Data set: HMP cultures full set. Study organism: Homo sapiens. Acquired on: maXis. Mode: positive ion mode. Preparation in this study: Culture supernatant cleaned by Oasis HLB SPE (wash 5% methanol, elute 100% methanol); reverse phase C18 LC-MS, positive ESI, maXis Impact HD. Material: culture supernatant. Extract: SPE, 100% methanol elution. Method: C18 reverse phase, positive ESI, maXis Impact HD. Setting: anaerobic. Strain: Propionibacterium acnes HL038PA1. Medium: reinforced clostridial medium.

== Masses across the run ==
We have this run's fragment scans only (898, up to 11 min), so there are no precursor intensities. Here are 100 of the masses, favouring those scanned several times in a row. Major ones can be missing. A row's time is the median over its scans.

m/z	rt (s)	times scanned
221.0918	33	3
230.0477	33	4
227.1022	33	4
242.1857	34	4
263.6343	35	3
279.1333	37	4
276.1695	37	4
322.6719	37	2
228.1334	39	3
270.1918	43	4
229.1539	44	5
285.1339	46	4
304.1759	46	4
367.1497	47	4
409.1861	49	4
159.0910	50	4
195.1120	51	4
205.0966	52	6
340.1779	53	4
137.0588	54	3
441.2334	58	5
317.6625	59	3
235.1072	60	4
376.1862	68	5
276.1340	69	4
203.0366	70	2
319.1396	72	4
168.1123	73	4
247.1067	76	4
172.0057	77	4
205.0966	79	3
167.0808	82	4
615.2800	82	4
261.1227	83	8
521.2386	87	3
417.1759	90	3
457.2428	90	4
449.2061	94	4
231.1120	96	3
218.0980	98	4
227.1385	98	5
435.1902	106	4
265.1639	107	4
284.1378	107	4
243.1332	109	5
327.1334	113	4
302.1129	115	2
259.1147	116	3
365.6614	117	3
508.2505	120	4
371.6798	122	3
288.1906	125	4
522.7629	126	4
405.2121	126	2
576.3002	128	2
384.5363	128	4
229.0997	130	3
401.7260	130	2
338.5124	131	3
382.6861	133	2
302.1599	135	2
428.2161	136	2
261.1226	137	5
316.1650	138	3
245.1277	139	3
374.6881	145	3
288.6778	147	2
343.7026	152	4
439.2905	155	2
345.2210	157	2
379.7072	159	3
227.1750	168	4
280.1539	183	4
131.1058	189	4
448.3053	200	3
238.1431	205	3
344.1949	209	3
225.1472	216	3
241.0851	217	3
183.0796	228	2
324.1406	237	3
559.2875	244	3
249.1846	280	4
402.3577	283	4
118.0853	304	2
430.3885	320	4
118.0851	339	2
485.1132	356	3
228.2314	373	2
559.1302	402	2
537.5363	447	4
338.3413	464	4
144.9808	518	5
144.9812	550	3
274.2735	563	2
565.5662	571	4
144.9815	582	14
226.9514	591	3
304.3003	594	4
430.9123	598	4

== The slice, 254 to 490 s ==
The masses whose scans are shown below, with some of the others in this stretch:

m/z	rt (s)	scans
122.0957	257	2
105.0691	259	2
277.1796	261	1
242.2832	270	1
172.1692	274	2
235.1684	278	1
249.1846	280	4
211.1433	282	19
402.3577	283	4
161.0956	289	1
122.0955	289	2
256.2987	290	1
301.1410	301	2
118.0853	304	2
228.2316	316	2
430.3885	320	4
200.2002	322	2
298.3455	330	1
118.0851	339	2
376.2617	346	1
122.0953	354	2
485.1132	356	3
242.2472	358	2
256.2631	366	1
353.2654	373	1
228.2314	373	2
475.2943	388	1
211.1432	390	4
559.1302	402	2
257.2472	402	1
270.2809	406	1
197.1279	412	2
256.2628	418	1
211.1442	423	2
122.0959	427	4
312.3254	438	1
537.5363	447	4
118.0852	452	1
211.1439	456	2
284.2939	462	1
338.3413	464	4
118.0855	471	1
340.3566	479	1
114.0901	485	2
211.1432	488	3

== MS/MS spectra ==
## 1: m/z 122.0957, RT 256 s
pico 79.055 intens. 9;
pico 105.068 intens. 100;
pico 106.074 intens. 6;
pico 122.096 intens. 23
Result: Ion formula C8H12N+; adduct and structure open. Confidence 1.00. Class: Benzene and substituted derivatives.
Peak formulas, by exact mass: 122.096 C8H12N+ (precursor); 105.068 C8H9+ loss of NH3; 79.055 C6H7+ loss of C2H5N

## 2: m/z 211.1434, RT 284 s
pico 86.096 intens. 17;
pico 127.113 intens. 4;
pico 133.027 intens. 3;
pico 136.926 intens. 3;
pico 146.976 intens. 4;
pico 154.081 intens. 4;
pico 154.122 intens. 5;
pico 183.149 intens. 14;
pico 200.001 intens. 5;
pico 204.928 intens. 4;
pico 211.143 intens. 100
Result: C11H19N2O2+; most likely C11H18N2O2 as [M+H]+. No structure assigned. Confidence 0.95. Class: Carboxylic acids and derivatives.
Structure candidates for C11H18N2O2 [M+H]+, most likely first: Cyclo(proline-leucine), CC(C)CC1NC(=O)C2CCCN2C1=O 0.34; something else 0.66
Peak formulas, by exact mass: 211.143 C11H19N2O2+ (precursor); 183.149 C10H19N2O+ loss of CO; 154.122 C9H16NO+ loss of C2H3NO; 86.096 C5H12N+ loss of C6H7NO2

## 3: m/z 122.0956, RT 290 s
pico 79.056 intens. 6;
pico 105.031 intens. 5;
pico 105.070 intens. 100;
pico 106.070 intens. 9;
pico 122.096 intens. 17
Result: Ion formula C8H12N+; adduct and structure open. Confidence 1.00. Class: Benzene and substituted derivatives.
Peak formulas, by exact mass: 122.096 C8H12N+ (precursor); 105.070 C8H9+ loss of NH3

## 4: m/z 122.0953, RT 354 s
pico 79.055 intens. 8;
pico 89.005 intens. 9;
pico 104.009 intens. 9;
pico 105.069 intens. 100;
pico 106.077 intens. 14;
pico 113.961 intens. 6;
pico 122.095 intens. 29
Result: Ion formula C8H12N+; adduct and structure open. Confidence 1.00.
Peak formulas, by exact mass: 122.095 C8H12N+ (precursor); 106.077 C8H10+•; 105.069 C8H9+ loss of NH3; 79.055 C6H7+ loss of C2H5N

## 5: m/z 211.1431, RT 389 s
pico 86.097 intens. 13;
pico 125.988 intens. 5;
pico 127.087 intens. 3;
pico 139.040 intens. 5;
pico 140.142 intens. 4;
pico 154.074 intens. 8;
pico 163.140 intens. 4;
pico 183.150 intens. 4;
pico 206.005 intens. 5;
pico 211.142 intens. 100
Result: C11H19N2O2+; most likely C11H18N2O2 as [M+H]+. No structure assigned. Confidence 0.85. Class: Carboxylic acids and derivatives.
Structure candidates for C11H18N2O2 [M+H]+, most likely first: Cyclo(proline-leucine), CC(C)CC1NC(=O)C2CCCN2C1=O 0.34; something else 0.66
Peak formulas, by exact mass: 211.142 C11H19N2O2+ (precursor); 154.074 C7H10N2O2+•; 140.142 C9H18N+ loss of C2HNO2; 127.087 C6H11N2O+ loss of C5H8O; 86.097 C5H12N+ loss of C6H7NO2

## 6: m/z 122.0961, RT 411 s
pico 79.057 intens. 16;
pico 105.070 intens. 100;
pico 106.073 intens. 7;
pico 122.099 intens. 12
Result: Ion formula C8H12N+; adduct and structure open. Confidence 1.00.
Peak formulas, by exact mass: 105.070 C8H9+ loss of NH3

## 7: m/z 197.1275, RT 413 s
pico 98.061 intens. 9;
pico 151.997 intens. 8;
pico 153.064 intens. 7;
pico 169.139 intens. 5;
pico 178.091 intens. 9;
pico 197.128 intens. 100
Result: Tentative composition C10H17N2O2+. This scan alone may not settle the call.

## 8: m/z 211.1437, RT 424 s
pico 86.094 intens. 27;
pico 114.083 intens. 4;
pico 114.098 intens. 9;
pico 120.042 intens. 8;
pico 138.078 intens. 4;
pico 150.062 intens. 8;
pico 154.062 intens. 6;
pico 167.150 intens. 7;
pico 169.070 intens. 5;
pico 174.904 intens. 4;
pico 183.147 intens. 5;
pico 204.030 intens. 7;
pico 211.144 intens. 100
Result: Tentative composition C11H19N2O2+.

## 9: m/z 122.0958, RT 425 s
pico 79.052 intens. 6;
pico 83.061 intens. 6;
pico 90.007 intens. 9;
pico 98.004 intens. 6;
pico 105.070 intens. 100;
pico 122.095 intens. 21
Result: Ion formula C8H12N+; adduct and structure open. This scan alone may not settle the call. Confidence 0.90.
Peak formulas, by exact mass: 122.095 C8H12N+ (precursor); 105.070 C8H9+ loss of NH3

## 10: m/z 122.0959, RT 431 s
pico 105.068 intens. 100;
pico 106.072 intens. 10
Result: Tentative composition C8H12N+. This scan alone may not settle the call.

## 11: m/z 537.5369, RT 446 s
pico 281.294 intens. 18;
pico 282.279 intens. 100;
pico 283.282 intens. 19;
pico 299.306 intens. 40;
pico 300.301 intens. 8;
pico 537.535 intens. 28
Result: [M+H]+ of C34H68N2O2; a weak lead is N-[2-(hexadecanoylamino)ethyl]hexadecanamide, CCCCCCCCCCCCCCCC(=O)NCCNC(=O)CCCCCCCCCCCCCCC or something close to it. Confidence 0.67. Class: Fatty Acyls.
Peak formulas, by exact mass: 537.535 C34H69N2O2+ (precursor); 299.306 C18H39N2O+; 282.279 C18H36NO+; 281.294 C18H37N2+

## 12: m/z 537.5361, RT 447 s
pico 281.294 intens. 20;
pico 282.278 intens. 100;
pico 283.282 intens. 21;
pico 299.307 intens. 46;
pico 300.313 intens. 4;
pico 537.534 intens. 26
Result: [M+H]+ of C34H68N2O2; a weak lead is N-[2-(hexadecanoylamino)ethyl]hexadecanamide, CCCCCCCCCCCCCCCC(=O)NCCNC(=O)CCCCCCCCCCCCCCC or something close to it. Confidence 0.67. Class: Fatty Acyls.
Peak formulas, by exact mass: 537.534 C34H69N2O2+ (precursor); 299.307 C18H39N2O+; 282.278 C18H36NO+; 281.294 C18H37N2+

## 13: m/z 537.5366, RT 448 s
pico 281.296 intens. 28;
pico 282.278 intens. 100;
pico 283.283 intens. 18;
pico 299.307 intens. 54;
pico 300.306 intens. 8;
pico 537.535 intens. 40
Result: [M+H]+ of C34H68N2O2; a weak lead is N-[2-(hexadecanoylamino)ethyl]hexadecanamide, CCCCCCCCCCCCCCCC(=O)NCCNC(=O)CCCCCCCCCCCCCCC or something close to it. Confidence 0.67.
Peak formulas, by exact mass: 537.535 C34H69N2O2+ (precursor); 299.307 C18H39N2O+; 282.278 C18H36NO+; 281.296 C18H37N2+

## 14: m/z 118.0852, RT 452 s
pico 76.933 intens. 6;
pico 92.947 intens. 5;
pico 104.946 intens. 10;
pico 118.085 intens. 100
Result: Tentative composition C5H12NO2+. This scan alone may not settle the call.

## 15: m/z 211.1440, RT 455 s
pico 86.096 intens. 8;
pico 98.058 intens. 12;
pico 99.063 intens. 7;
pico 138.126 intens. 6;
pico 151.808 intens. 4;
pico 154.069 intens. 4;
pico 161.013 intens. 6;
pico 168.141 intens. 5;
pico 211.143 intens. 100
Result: C11H19N2O2+; most likely C11H18N2O2 as [M+H]+. No structure assigned.

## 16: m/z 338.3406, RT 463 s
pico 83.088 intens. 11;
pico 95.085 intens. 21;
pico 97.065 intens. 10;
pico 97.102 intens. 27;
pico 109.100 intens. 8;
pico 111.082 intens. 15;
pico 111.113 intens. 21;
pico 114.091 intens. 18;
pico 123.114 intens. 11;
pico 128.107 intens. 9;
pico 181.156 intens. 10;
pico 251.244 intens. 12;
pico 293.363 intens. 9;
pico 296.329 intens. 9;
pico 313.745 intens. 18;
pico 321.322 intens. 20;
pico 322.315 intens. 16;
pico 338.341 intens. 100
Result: Ion formula C22H44NO+; adduct and structure open.

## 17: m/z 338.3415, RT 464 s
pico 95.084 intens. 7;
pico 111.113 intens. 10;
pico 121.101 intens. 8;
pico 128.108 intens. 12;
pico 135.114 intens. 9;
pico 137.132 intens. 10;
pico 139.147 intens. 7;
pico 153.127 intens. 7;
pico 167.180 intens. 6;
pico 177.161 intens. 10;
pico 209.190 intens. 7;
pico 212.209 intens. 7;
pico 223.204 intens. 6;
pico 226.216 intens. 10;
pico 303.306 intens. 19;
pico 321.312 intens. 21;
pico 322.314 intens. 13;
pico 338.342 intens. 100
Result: C22H44NO+; most likely C22H43NO as [M+H]+. No structure assigned.

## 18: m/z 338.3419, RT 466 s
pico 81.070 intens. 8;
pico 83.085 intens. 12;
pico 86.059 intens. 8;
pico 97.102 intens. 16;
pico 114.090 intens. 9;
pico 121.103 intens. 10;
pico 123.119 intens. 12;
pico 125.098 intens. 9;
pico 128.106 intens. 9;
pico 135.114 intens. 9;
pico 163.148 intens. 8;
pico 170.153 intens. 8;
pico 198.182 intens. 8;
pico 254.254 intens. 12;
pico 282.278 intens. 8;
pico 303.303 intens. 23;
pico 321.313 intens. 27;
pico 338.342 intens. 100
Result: Tentatively the lipid FA 22:1 amide (C22H43NO, [M+H]+).

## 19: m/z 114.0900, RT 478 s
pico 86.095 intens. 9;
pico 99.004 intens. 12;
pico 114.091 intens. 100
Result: Ion formula C6H12NO+; adduct and structure open.

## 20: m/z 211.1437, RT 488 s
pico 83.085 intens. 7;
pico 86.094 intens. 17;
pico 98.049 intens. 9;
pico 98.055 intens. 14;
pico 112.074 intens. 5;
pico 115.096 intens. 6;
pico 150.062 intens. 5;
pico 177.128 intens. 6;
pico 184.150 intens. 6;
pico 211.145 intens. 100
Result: Tentative composition C11H19N2O2+.

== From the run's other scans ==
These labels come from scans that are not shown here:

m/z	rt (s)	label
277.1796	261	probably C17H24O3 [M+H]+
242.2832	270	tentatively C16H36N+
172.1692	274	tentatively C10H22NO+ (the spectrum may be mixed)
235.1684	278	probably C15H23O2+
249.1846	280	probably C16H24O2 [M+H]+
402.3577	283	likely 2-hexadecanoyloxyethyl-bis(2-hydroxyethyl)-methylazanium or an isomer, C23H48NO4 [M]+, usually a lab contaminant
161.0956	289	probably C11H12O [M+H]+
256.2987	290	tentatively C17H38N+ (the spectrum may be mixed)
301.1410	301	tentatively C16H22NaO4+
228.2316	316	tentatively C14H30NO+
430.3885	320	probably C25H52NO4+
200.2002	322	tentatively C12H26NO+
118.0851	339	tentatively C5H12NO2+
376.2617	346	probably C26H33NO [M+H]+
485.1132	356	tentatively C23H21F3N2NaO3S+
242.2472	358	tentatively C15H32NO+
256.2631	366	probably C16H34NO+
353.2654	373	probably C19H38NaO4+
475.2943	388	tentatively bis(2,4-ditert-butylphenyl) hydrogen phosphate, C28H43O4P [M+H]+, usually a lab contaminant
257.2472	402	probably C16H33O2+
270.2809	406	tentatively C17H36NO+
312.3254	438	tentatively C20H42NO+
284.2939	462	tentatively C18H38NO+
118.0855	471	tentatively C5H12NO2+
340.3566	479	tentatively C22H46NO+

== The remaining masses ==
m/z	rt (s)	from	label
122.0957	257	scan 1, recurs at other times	C8H12N+ (perhaps background, or a peak's tail)
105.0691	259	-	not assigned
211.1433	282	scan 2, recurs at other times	probably C11H18N2O2 [M+H]+ (perhaps background, or a peak's tail)
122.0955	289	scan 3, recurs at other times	C8H12N+ (perhaps background, or a peak's tail)
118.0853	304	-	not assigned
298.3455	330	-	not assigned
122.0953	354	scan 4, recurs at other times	C8H12N+ (perhaps background, or a peak's tail)
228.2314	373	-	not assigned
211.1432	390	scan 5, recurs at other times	probably C11H18N2O2 [M+H]+ (perhaps background, or a peak's tail)
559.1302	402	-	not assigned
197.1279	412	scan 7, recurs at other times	tentatively C10H17N2O2+ (perhaps background, or a peak's tail)
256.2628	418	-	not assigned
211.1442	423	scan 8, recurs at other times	tentatively C11H19N2O2+ (perhaps background, or a peak's tail)
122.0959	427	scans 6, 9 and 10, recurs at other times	C8H12N+ (perhaps background, or a peak's tail)
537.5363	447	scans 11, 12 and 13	tentatively N-[2-(hexadecanoylamino)ethyl]hexadecanamide or an isomer, C34H68N2O2 [M+H]+, usually a lab contaminant
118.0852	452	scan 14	tentatively C5H12NO2+
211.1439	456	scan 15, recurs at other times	probably C11H18N2O2 [M+H]+ (perhaps background, or a peak's tail)
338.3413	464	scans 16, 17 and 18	tentatively FA 22:1 amide, C22H43NO [M+H]+, usually a lab contaminant
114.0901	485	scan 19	probably C6H12NO+
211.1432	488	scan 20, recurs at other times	tentatively C11H19N2O2+ (perhaps background, or a peak's tail)